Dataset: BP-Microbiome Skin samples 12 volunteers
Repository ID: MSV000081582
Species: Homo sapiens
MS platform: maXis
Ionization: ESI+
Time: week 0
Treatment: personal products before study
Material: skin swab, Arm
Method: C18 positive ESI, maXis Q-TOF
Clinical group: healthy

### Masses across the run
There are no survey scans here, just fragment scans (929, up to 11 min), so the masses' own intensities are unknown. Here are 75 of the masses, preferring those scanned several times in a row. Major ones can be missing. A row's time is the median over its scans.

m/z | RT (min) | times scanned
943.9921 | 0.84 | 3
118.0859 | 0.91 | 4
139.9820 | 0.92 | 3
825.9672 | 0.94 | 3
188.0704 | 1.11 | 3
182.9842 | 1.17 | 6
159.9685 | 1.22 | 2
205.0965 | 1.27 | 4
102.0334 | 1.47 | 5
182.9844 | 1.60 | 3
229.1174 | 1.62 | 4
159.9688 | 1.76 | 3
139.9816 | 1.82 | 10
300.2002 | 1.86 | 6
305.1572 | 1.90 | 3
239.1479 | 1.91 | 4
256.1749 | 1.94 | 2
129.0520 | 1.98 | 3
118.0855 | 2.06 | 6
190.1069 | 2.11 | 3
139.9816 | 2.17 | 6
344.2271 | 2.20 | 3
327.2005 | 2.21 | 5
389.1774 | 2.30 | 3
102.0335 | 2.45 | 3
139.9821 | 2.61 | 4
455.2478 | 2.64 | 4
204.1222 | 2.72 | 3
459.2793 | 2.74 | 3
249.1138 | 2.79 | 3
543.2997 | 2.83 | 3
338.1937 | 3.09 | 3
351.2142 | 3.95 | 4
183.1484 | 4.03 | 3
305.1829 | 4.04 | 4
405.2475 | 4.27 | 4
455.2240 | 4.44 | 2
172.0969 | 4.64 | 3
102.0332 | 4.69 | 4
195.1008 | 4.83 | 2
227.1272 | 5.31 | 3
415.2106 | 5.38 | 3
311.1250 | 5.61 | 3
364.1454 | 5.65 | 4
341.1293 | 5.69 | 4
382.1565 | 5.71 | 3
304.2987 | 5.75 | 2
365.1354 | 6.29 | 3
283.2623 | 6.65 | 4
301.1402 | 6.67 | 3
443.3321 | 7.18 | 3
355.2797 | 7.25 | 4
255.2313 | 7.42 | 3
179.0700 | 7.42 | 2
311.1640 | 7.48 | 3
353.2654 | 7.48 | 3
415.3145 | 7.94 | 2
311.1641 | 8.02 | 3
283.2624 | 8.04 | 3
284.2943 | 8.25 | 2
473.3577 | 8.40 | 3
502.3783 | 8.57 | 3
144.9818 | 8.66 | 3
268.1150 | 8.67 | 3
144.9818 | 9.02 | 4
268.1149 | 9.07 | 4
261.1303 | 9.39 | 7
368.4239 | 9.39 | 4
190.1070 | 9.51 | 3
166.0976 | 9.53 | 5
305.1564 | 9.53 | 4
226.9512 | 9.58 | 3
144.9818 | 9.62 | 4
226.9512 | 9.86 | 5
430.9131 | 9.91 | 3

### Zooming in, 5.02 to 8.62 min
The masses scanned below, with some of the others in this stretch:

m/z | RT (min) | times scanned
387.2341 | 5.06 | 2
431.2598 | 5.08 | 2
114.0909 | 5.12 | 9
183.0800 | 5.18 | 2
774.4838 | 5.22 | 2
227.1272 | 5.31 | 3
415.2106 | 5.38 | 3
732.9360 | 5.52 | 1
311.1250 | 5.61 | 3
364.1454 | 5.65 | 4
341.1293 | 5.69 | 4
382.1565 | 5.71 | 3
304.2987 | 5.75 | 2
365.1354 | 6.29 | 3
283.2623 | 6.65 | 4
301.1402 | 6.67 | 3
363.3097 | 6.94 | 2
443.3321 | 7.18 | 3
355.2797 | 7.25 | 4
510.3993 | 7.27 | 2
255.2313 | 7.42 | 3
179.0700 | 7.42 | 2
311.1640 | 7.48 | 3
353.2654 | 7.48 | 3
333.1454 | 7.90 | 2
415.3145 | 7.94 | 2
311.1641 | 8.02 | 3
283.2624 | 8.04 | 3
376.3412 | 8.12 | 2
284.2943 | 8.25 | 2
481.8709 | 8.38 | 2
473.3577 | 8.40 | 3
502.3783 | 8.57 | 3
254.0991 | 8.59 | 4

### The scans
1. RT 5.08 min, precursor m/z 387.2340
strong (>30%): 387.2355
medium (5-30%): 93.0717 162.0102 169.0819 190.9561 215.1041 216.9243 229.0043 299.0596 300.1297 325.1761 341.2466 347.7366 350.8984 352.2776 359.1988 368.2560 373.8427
The ion is C18H36NaO7+. Another ion of the same compound would help confirm this.

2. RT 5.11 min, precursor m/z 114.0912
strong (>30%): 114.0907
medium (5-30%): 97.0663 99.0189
The ion is C6H12NO+. This scan alone may not settle the call.

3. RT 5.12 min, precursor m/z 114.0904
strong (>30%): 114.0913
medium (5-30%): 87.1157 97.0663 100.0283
The ion is C6H12NO+. This scan alone may not settle the call.

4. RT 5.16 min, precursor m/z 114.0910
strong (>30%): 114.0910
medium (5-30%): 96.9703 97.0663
The ion is C6H12NO+.

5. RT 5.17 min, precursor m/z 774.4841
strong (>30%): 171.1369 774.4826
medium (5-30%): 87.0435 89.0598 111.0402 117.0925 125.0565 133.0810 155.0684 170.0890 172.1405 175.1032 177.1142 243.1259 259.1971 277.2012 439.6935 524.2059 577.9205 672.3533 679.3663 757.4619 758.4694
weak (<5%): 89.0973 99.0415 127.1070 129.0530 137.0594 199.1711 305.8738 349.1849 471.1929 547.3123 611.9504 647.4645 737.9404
Low-mass fragments fit 89.0598 C4H9O2+, 87.0435 C4H7O2+.

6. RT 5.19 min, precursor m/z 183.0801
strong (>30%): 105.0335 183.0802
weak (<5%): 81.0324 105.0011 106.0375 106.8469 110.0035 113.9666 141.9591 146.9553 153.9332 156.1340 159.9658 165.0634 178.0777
[M+H]+ of C13H10O, probably Benzophenone, O=C(c1ccccc1)c1ccccc1. Estimated probability 0.87. Likely class: Benzene and substituted derivatives. This scan alone may not settle the call.
Fragment ions:
183.0802: C13H11O+ precursor
105.0335: C7H5O+ benzoyl
Structure candidates for C13H10O [M+H]+, most likely first:
Benzophenone, O=C(c1ccccc1)c1ccccc1 0.87
none of these 0.13

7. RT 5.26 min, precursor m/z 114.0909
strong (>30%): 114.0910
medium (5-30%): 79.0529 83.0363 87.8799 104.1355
The ion is C6H12NO+.

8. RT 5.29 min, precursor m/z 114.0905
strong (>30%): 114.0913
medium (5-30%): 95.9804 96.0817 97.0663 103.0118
The ion is C6H12NO+. This scan alone may not settle the call.

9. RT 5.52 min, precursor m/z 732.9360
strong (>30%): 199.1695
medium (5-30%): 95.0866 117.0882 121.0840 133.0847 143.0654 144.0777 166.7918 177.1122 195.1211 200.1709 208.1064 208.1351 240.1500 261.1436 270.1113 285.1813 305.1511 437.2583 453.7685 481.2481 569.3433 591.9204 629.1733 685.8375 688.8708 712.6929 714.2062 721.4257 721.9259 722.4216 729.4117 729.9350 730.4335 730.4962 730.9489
Precursor loses C2H8NO4P to 591.9204. Low-mass fragments fit 95.0866 C7H11+.

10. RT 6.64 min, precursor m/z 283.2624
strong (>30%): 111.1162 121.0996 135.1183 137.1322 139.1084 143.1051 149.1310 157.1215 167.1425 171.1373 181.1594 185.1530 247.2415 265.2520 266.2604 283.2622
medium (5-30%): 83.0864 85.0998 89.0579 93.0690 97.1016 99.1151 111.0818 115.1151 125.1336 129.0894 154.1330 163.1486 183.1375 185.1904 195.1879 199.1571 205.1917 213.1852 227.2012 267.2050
The ion is C18H35O2+. Estimated probability 1.00. Likely class: Fatty Acyls.
Fragment ions:
283.2622: C18H35O2+ precursor
265.2520: C18H33O+ (H2O lost)
247.2415: C18H31+ (2 H2O lost)
227.2012: C14H27O2+ (C4H8 lost)
213.1852: C13H25O2+ (C5H10 lost)
185.1904: C12H25O+ (C6H10O lost)
185.1530: C11H21O2+ (C7H14 lost)
183.1375: C11H19O2+
181.1594: C12H21O+
171.1373: C10H19O2+
167.1425: C11H19O+
157.1215: C9H17O2+
149.1310: C11H17+
143.1051: C8H15O2+
137.1322: C10H17+
129.0894: C7H13O2+
125.1336: C9H17+
121.0996: C9H13+
111.1162: C8H15+
111.0818: C7H11O+
97.1016: C7H13+
93.0690: C7H9+
85.0998: C6H13+
83.0864: C6H11+

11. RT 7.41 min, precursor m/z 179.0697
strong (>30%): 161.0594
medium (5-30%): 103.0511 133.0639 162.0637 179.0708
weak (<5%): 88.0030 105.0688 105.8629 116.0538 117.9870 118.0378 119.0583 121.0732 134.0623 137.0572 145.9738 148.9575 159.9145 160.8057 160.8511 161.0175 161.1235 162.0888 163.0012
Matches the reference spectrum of 4-Methoxycinnamic acid. Formula C10H10O3, ion [M+H]+, structure COc1ccc(C=CC(=O)O)cc1. Ambiguous: 3-Methoxycinnamic acid (COc1cccc(C=CC(=O)O)c1) fits too. Class: Phenylpropanoids and polyketides / Cinnamic acids and derivatives.
Fragment ions:
179.0708: C10H11O3+ precursor
161.0594: C10H9O2+ (H2O lost)
133.0639: C9H9O+ (CH2O2 lost)
105.0688: C8H9+ (C2H2O3 lost)

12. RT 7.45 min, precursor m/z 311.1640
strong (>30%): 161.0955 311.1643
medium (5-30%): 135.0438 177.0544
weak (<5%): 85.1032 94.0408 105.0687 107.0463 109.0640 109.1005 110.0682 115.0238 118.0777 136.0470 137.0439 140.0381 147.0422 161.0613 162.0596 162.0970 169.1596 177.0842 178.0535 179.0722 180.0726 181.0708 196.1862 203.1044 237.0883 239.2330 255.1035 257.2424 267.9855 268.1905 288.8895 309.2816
Avobenzone, COc1ccc(C(=O)CC(=O)c2ccc(C(C)(C)C)cc2)cc1; C20H22O3, [M+H]+. No standard was run. Estimated probability 0.95. Likely class: Linear 1,3-diarylpropanoids.
Fragment ions:
311.1643: C20H23O3+ precursor
255.1035: C16H15O3+ (piece *c1ccc(C(=O)CC(=O)c2ccc(OC)cc2)cc1)
177.0544: C10H9O3+ (piece *C(=O)CC(=O)c1ccc(OC)cc1)
161.0955: C11H13O+ (piece *C(=O)c1ccc(C(C)(C)C)cc1)
135.0438: C8H7O2+ methylenedioxybenzyl or methoxybenzoyl
Structure candidates for C20H22O3 [M+H]+, most likely first:
Avobenzone, COc1ccc(C(=O)CC(=O)c2ccc(C(C)(C)C)cc2)cc1 0.95
none of these 0.05

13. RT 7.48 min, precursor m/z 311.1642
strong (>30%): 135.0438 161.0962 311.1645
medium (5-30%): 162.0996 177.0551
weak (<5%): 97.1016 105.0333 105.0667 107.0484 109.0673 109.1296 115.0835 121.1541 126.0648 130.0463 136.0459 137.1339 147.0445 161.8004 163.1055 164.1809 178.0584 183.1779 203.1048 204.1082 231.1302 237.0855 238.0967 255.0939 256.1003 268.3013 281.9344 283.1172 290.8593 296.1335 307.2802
Level 3: C20H22O3 | [M+H]+ | Avobenzone or isomer | COc1ccc(C(=O)CC(=O)c2ccc(C(C)(C)C)cc2)cc1. Class: Phenylpropanoids and polyketides > Linear 1,3-diarylpropanoids.
Fragment ions:
311.1645: C20H23O3+ precursor
203.1048: C13H15O2+
177.0551: C10H9O3+
161.0962: C11H13O+
147.0445: C9H7O2+
135.0438: C8H7O2+
105.0333: C7H5O+

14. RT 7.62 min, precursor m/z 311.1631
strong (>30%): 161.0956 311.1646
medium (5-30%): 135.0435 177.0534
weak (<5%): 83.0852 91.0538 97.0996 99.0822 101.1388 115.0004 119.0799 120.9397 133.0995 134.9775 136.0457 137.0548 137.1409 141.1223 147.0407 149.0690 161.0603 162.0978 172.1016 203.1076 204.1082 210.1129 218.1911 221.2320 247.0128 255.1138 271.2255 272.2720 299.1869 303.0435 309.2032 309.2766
Avobenzone, COc1ccc(C(=O)CC(=O)c2ccc(C(C)(C)C)cc2)cc1; C20H22O3, [M+H]+. No standard was run. Estimated probability 0.93. Likely class: Linear 1,3-diarylpropanoids.
Fragment ions:
311.1646: C20H23O3+ precursor
203.1076: C13H15O2+ (piece *C(=O)CC(=O)c1ccc(C(C)(C)C)cc1)
177.0534: C10H9O3+ (piece *C(=O)CC(=O)c1ccc(OC)cc1)
161.0956: C11H13O+ (piece *C(=O)c1ccc(C(C)(C)C)cc1)
135.0435: C8H7O2+ methylenedioxybenzyl or methoxybenzoyl
97.0996: C7H13+
Structure candidates for C20H22O3 [M+H]+, most likely first:
Avobenzone, COc1ccc(C(=O)CC(=O)c2ccc(C(C)(C)C)cc2)cc1 0.93
none of these 0.07

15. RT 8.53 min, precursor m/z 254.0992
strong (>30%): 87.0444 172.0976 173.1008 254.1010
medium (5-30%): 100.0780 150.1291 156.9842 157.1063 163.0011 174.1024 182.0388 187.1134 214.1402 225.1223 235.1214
Likely formula C10H17NO5 ([M+Na]+, ion C10H17NNaO5+). Estimated probability 0.90. Likely class: Carboxylic acids and derivatives. Another ion of the same compound would help confirm this.
Fragment ions:
254.1010: C10H17NNaO5+ precursor
172.0976: C8H14NO3+ (C2H3NaO2 lost)
87.0444: C4H7O2+

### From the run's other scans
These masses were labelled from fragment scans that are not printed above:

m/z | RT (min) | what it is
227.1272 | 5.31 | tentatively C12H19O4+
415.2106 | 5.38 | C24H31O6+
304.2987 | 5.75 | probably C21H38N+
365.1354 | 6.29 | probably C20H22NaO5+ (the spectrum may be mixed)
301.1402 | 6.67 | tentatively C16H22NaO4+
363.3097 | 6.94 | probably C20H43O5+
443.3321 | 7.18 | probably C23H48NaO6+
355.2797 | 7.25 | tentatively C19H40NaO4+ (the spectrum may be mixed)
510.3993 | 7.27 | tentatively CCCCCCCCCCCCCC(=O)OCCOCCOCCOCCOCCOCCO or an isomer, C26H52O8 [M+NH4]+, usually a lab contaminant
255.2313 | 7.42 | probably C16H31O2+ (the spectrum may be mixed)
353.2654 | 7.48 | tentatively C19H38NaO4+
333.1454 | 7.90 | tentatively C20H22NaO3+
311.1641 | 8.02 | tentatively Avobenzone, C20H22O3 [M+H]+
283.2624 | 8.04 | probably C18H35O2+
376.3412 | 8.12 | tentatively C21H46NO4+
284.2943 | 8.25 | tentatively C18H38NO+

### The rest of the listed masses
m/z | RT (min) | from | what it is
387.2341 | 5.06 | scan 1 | probably C18H36NaO7+
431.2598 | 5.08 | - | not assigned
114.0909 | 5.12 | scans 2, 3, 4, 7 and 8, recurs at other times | probably C6H12NO+ (perhaps background, or a peak's tail)
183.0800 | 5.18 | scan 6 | likely Benzophenone, C13H10O [M+H]+, usually a lab contaminant
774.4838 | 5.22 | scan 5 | not assigned
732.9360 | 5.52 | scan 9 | not assigned
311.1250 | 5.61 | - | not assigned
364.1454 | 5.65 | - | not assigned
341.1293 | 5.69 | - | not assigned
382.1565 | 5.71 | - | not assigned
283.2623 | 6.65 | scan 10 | C18H35O2+
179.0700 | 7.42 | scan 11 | putatively 4-Methoxycinnamic acid or an isomer, C10H10O3 [M+H]+
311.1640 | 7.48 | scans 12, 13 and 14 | Avobenzone, C20H22O3 [M+H]+
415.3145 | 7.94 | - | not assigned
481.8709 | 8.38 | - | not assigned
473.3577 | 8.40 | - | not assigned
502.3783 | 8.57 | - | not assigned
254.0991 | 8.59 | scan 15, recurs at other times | probably C10H17NO5 [M+Na]+ (perhaps background, or a peak's tail)